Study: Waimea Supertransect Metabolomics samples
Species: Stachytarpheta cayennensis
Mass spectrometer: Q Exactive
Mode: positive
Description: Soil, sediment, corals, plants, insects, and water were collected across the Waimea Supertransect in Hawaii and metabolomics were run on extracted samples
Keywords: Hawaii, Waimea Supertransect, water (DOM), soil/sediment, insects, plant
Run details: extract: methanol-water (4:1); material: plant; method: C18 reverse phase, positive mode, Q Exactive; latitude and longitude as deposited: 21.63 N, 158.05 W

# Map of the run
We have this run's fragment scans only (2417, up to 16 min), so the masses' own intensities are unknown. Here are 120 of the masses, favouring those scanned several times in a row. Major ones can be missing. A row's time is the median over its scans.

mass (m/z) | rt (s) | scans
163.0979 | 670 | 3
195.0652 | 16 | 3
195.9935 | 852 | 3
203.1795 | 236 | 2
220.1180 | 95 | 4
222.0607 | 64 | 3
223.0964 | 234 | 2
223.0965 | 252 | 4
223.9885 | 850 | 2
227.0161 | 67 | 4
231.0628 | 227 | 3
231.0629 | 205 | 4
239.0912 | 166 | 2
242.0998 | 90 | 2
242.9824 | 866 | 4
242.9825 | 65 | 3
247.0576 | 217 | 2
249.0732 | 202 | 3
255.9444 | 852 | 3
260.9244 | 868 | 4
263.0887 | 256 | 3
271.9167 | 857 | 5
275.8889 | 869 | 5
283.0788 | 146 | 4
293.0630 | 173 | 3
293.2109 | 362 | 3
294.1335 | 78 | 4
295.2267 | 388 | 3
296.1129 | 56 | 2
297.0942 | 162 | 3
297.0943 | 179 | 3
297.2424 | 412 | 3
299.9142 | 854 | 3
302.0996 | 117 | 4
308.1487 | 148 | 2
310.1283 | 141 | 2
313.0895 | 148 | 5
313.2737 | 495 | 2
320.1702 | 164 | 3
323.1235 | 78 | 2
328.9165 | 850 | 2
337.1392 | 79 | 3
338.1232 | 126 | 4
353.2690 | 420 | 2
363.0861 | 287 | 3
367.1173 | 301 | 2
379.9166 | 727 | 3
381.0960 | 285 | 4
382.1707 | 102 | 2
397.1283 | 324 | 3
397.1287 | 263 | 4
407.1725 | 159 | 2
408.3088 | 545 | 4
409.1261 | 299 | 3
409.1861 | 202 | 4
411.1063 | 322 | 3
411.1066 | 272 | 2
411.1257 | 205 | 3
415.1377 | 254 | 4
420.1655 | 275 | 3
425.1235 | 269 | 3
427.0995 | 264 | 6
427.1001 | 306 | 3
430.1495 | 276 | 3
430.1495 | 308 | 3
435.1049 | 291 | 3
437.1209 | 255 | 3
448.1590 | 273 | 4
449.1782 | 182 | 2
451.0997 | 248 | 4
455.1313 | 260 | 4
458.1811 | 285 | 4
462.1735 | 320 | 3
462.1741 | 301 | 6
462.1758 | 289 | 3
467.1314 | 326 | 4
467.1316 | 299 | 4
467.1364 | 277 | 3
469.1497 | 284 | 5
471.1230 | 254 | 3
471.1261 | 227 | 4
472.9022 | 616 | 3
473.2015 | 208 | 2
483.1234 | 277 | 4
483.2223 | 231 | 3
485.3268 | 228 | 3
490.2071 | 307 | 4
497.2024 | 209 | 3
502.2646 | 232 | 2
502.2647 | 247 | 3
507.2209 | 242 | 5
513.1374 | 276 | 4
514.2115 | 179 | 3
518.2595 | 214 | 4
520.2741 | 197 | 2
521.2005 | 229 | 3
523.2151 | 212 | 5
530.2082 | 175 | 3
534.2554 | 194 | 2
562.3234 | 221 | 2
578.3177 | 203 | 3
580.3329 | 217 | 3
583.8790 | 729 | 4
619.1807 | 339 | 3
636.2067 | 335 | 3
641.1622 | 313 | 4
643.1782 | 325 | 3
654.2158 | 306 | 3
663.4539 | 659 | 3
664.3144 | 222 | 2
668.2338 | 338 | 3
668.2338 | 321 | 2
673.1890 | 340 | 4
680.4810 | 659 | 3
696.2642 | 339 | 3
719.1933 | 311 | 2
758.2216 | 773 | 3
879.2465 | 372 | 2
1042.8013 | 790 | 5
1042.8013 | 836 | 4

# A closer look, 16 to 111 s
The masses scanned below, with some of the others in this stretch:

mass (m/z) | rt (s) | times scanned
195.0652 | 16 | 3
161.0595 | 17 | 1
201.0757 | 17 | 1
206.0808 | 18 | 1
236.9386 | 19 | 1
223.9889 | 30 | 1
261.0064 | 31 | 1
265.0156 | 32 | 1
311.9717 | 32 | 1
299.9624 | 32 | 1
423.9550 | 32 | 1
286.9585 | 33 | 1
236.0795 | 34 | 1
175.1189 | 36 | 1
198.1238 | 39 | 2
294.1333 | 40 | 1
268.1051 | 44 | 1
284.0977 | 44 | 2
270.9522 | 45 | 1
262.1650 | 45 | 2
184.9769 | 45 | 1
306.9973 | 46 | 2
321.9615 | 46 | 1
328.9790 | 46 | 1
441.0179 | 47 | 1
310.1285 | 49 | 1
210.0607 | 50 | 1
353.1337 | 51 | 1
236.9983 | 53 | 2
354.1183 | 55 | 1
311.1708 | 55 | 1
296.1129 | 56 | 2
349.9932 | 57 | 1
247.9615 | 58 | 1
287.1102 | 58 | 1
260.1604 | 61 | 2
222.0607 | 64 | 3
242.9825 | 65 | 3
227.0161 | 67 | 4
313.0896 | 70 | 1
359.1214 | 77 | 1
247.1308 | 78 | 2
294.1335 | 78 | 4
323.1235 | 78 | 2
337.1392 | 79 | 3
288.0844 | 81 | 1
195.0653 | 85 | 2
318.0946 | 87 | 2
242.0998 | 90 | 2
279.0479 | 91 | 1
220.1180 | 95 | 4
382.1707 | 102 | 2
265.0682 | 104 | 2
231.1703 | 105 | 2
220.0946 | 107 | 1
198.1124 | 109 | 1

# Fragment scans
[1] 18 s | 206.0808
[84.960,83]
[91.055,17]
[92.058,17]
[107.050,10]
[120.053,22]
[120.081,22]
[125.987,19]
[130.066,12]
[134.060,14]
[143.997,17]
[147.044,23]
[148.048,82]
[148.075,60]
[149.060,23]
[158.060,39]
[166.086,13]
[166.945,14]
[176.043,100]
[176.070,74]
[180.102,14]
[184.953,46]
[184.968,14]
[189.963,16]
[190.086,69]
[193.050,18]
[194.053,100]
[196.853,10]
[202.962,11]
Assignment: Ion formula probably C11H12NO3+. This ion alone may not settle the call. Some main peaks are unassigned, so the spectrum may be mixed.

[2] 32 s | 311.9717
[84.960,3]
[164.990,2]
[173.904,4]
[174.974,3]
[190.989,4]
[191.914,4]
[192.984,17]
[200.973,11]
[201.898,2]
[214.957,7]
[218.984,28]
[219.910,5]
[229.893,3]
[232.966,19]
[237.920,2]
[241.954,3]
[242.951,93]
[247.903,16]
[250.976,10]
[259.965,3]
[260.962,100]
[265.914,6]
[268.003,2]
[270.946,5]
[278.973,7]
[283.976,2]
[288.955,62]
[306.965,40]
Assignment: Reads as inorganic or metal-containing ion.

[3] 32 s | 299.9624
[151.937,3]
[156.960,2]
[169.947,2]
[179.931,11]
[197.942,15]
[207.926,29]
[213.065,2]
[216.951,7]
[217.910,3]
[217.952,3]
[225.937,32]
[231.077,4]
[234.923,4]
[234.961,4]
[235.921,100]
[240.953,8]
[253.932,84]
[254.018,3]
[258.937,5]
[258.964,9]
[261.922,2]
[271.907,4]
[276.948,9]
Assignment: Reads as inorganic or metal-containing ion.

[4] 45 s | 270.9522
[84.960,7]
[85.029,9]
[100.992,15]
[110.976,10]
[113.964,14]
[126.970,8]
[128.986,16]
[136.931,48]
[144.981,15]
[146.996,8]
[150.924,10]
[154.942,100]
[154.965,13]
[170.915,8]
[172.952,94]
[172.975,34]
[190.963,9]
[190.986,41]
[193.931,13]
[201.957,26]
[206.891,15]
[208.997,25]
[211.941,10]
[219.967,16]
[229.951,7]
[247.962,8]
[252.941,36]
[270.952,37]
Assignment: Reads as inorganic or metal-containing ion.

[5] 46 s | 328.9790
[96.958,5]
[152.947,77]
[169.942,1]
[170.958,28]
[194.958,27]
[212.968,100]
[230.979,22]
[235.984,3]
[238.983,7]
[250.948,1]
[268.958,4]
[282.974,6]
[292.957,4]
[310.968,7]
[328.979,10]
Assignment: Reads as inorganic or metal-containing ion.

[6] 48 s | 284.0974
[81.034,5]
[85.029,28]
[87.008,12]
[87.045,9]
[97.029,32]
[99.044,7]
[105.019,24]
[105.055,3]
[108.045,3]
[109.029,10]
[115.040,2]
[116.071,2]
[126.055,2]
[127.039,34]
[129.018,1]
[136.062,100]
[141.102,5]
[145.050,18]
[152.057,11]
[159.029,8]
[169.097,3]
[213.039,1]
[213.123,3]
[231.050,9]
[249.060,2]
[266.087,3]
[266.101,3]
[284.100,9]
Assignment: C9H18NO9+; most likely C9H14O9 as [M+NH4]+. No structure assigned. This scan alone may not settle the call.
Possible structures for C9H14O9 [M+NH4]+ (probability):
  O=C(O)CC(=O)OCC1OC(O)C(O)C(O)C1O 34%
  not listed 66%
Peaks:
  284.100 precursor
  231.050 C9H11O7+ (2 H2O + NH3 lost)
  159.029 C6H7O5+
  152.057 C4H10NO5+ (C5H8O4 lost)
  145.050 C6H9O4+ (C3H9NO5 lost)
  127.039 C6H7O3+
  109.029 C6H5O2+
  105.019 C3H5O4+ (C6H13NO5 lost)
  99.044 C5H7O2+ (C4H11NO7 lost)
  97.029 C5H5O2+
  87.045 C4H7O2+ (C5H11NO7 lost)
  87.008 C3H3O3+ (C6H15NO6 lost)
  85.029 C4H5O2+ (C5H13NO7 lost)
  81.034 C5H5O+

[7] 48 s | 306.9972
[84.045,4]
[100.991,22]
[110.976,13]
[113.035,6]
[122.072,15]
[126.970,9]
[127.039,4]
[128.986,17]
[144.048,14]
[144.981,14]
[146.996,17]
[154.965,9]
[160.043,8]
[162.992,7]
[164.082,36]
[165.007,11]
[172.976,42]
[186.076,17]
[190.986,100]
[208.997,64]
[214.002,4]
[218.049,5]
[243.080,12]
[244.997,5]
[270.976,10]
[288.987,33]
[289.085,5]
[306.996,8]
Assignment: Likely calcium adduct ion: CaC8H11O10+.

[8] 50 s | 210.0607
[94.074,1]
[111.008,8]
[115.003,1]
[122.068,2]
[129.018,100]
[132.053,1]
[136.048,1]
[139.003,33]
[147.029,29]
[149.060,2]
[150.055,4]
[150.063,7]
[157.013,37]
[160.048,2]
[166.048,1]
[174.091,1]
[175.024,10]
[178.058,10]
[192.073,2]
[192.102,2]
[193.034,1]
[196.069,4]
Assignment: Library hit: Citric acid; C6H8O7; [M+NH4]+; O=C(O)CC(O)(CC(=O)O)C(=O)O. Compound class: Organic acids and derivatives / Carboxylic acids and derivatives.
Peaks:
  193.034 C6H9O7+ (NH3 lost)
  175.024 C6H7O6+ (H2O + NH3 lost)
  157.013 C6H5O5+ (2 H2O + NH3 lost)
  147.029 C5H7O5+ (CH5NO2 lost)
  129.018 C5H5O4+
  115.003 C4H3O4+
  111.008 C5H3O3+

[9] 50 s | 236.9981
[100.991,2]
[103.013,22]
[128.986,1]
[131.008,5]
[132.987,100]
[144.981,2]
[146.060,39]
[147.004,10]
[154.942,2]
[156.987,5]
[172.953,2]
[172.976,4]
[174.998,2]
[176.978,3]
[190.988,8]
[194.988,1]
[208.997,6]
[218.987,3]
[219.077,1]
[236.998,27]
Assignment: Comes out with scan 8, and the two masses fit one molecule, C6H8O7, as [M+NH4]+ there and [M+2Na-H]+ here. Going by this scan only: Reads as inorganic or metal-containing ion. This scan alone may not settle the call.

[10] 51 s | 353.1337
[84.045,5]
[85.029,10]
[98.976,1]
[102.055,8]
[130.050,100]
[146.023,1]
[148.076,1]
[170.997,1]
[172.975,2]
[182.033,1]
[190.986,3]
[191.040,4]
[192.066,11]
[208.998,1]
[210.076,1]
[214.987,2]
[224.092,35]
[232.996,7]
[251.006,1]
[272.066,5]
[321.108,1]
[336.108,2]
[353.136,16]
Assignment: Precursor loses C5H7NO3 to 224.092. Formula candidates: C16H21N2O7+ 0.57. Top candidate: [M+H]+ of C16H20N2O7. Under C16H21N2O7+: peaks explained: 224.092 C11H14NO4+, 192.066 C10H10NO3+, 130.050 C5H8NO3+, 102.055 C4H8NO2+, 85.029 C4H5O2+, 84.045 C4H6NO+. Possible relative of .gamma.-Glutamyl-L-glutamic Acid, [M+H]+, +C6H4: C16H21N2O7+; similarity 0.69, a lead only.

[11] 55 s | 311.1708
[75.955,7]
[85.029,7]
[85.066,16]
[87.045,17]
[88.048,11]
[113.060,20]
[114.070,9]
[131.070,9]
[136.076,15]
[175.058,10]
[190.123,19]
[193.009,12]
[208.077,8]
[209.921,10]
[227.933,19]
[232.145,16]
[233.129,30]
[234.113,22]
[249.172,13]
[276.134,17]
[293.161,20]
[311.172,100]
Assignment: Precursor loses H2O to 293.161, H2O + NH3 to 276.134. Formula candidates: C14H23N4O4+ 0.60. Top candidate: [M+H]+ of C14H22N4O4. Under C14H23N4O4+: assigned ions: 293.161 C14H21N4O3+, 276.134 C14H18N3O3+, 249.172 C13H21N4O+, 234.113 C13H16NO3+, 233.129 C13H17N2O2+, 232.145 C13H18N3O+, 190.123 C12H16NO+, 136.076 C8H10NO+, 113.060 C6H9O2+, 87.045 C4H7O2+, 85.066 C5H9O+, 85.029 C4H5O2+.

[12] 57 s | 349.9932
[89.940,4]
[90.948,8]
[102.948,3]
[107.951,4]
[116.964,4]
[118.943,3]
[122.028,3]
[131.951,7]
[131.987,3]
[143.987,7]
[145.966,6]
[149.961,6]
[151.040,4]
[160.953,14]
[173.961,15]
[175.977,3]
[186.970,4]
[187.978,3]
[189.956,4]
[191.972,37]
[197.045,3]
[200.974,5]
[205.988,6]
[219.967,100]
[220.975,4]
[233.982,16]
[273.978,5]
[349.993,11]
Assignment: Reads as inorganic or metal-containing ion.

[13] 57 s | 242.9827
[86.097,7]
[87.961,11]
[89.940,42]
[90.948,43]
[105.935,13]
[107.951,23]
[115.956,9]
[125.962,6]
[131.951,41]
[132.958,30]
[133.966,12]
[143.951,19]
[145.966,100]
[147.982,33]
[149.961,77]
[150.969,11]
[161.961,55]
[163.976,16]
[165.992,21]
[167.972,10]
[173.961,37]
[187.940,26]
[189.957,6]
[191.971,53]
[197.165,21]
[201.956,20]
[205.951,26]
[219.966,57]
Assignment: Reads as inorganic or metal-containing ion.

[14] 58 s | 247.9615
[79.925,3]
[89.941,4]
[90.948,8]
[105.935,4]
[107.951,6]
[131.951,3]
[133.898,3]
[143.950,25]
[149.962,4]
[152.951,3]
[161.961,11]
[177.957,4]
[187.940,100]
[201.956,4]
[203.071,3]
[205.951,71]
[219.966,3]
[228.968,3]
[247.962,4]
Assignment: Reads as inorganic or metal-containing ion.

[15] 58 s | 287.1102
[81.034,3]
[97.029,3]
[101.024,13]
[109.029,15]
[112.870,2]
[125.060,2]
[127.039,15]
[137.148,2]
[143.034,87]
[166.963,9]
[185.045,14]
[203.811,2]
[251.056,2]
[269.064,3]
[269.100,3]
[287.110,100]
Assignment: C11H20NaO7+; most likely C11H20O7 as [M+Na]+. No structure assigned. This ion alone may not settle the call.
Peaks:
  287.110 precursor
  185.045 C8H9O5+
  143.034 C6H7O4+
  127.039 C6H7O3+
  109.029 C6H5O2+
  101.024 C4H5O3+ (C7H15NaO4 lost)

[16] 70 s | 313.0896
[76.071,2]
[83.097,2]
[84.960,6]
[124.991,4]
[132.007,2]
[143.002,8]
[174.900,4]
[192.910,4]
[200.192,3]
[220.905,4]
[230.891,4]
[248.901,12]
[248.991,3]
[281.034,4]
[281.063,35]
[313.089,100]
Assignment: C12H18NaO8+; most likely C12H18O8 as [M+Na]+. No structure assigned.

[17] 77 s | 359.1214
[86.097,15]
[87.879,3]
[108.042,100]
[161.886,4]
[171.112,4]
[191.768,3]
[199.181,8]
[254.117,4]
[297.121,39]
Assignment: Ion formula probably C16H20N2NaO6+. Class: Carboxylic acids and derivatives. This ion alone may not settle the call.
Peaks:
  297.121 C15H18N2NaO3+ (CH2O3 lost)
  108.042 C4H7NNaO+
  86.097 C5H12N+

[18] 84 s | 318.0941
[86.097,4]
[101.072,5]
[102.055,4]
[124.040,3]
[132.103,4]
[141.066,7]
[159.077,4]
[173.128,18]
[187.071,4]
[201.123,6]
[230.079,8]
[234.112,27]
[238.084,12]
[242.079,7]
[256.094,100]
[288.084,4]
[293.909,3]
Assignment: Ion formula probably C14H17NNaO6+. This ion alone may not settle the call.
Peaks:
  288.084 C13H15NNaO5+ (CH2O lost)
  256.094 C13H15NNaO3+ (CH2O3 lost)
  242.079 C12H13NNaO3+ (C2H4O3 lost)
  238.084 C13H13NNaO2+ (CH4O4 lost)
  234.112 C13H16NO3+ (CHNaO3 lost)
  230.079 C11H13NNaO3+ (C3H4O3 lost)

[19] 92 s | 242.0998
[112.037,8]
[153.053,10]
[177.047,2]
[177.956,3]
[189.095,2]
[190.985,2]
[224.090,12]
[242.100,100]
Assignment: [M+Na]+ of C9H17NO5, probably pantothenic acid, CC(C)(CO)C(O)C(=O)NCCC(=O)O.
Possible structures for C9H17NO5 [M+Na]+ (probability):
  pantothenic acid, CC(C)(CO)C(O)C(=O)NCCC(=O)O 83%
  not listed 17%
Peaks:
  242.100 precursor
  224.090 C9H15NNaO4+ (H2O lost)
  153.053 C6H10NaO3+ (C3H7NO2 lost)
  112.037 C3H7NNaO2+ (C6H10O3 lost)

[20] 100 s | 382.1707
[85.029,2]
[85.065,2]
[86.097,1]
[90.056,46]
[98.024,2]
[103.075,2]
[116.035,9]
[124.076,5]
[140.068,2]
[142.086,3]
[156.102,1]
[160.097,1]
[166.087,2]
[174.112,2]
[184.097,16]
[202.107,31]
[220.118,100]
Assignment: Ion formula C15H28NO10+; adduct and structure open.
Peaks:
  220.118 C9H18NO5+ (C6H10O5 lost)
  202.107 C9H16NO4+ (C6H12O6 lost)
  184.097 C9H14NO3+ (C6H14O7 lost)
  124.076 C7H10NO+
  116.035 C4H6NO3+
  90.056 C3H8NO2+

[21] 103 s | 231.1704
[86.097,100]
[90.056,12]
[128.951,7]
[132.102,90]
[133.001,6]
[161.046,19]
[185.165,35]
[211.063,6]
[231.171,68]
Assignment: C11H23N2O3+; most likely C11H22N2O3 as [M+H]+. No structure assigned. Class: Carboxylic acids and derivatives.
Possible structures for C11H22N2O3 [M+H]+ (probability):
  Valylleucine, CC(C)CC(NC(=O)C(N)C(C)C)C(=O)O 25%
  ValylIsoleucine, CCC(C)C(NC(=O)C(N)C(C)C)C(=O)O 17%
  not listed 58%
Peaks:
  231.171 precursor
  185.165 C10H21N2O+ (CH2O2 lost)
  132.102 C6H14NO2+ (C5H9NO lost)
  90.056 C3H8NO2+ (C8H15NO lost)
  86.097 C5H12N+ (C6H11NO3 lost)

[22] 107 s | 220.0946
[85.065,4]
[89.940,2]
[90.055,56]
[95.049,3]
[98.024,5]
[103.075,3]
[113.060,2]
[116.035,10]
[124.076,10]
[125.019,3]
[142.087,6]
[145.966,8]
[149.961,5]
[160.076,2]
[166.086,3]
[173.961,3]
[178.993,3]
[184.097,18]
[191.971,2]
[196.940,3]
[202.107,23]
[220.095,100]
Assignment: Ion formula C10H15NNaO3+; adduct and structure open. This ion alone may not settle the call.
Peaks:
  220.095 precursor
  184.097 C9H14NO3+ (CHNa lost)
  166.086 C9H12NO2+ (CH3NaO lost)
  160.076 C10H10NO+
  142.087 C7H12NO2+ (C3H3NaO lost)
  124.076 C7H10NO+ (C3H5NaO2 lost)
  116.035 C4H6NO3+ (C6H9Na lost)
  113.060 C6H9O2+ (C4H6NNaO lost)
  103.075 C5H11O2+ (C5H4NNaO lost)
  98.024 C4H4NO2+ (C6H11NaO lost)
  95.049 C6H7O+ (C4H8NNaO2 lost)
  90.055 C3H8NO2+ (C7H7NaO lost)
  85.065 C5H9O+ (C5H6NNaO2 lost)

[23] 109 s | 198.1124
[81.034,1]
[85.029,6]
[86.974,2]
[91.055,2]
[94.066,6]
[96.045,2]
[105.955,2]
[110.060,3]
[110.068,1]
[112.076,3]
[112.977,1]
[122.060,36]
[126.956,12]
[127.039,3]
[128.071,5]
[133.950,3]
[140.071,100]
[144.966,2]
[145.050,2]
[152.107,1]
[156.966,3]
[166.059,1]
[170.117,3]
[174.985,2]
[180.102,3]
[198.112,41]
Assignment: Ion formula C10H16NO3+; adduct and structure open.
Peaks:
  198.112 precursor
  140.071 C7H10NO2+ (C3H6O lost)
  128.071 C6H10NO2+ (C4H6O lost)
  122.060 C7H8NO+ (C3H8O2 lost)
  94.066 C6H8N+ (C4H8O3 lost)
  85.029 C4H5O2+ (C6H11NO lost)

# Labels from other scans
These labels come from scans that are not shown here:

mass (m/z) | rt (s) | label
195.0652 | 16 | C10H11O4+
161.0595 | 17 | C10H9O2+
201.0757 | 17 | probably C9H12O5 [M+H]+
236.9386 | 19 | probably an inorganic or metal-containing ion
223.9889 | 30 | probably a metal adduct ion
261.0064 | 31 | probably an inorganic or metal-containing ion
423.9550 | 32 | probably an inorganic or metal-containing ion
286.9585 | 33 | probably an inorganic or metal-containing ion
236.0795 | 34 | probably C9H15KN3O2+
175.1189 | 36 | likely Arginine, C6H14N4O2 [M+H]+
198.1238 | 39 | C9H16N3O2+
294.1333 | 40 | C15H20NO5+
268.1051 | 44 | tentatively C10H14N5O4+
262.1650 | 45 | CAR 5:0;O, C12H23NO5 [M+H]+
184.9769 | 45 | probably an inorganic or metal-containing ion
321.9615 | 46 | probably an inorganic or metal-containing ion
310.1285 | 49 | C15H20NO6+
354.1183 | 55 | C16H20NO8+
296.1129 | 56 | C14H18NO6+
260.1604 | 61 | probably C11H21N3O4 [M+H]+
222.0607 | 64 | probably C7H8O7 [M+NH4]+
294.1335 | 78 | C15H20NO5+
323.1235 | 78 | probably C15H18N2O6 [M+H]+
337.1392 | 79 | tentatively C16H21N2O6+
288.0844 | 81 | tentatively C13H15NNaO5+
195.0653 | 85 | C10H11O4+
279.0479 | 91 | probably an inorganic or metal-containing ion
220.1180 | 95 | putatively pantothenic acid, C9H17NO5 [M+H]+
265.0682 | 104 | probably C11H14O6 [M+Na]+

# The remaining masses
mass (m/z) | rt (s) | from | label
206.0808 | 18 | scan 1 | tentatively C11H12NO3+ (the spectrum may be mixed)
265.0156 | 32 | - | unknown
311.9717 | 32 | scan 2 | probably an inorganic or metal-containing ion
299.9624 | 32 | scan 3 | probably an inorganic or metal-containing ion
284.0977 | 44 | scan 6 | probably C9H14O9 [M+NH4]+
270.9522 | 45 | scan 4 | probably an inorganic or metal-containing ion
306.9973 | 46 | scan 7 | probably a calcium adduct ion
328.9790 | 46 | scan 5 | probably an inorganic or metal-containing ion
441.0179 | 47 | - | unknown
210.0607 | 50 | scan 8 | putatively Citric acid, C6H8O7 [M+NH4]+
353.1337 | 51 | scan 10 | unknown
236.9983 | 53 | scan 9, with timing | probably [M+2Na-H]+ of the molecule that gives 210.0607 (putatively Citric acid)
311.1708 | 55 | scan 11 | unknown
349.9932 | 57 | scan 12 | probably an inorganic or metal-containing ion
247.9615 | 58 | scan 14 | probably an inorganic or metal-containing ion
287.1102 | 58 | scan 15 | probably C11H20O7 [M+Na]+
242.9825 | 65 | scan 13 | probably an inorganic or metal-containing ion
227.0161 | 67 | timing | probably [M+Na]+ of the molecule that gives 222.0607 (C7H8O7)
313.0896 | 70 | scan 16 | probably C12H18O8 [M+Na]+
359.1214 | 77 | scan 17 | tentatively C16H20N2NaO6+
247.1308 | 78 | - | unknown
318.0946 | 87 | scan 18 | tentatively C14H17NNaO6+
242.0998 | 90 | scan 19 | likely pantothenic acid, C9H17NO5 [M+Na]+
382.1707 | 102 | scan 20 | C15H28NO10+
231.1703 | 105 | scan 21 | probably C11H22N2O3 [M+H]+
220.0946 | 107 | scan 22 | probably C10H15NNaO3+
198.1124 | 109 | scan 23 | C10H16NO3+

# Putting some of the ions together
- At 50 s, 2 masses probably come from one molecule, putatively Citric acid (C6H8O7): 210.0607 [M+NH4]+ and 236.9983 [M+2Na-H]+.
- At 64 s, 2 masses probably come from one molecule, C7H8O7: 222.0607 [M+NH4]+ and 227.0161 [M+Na]+.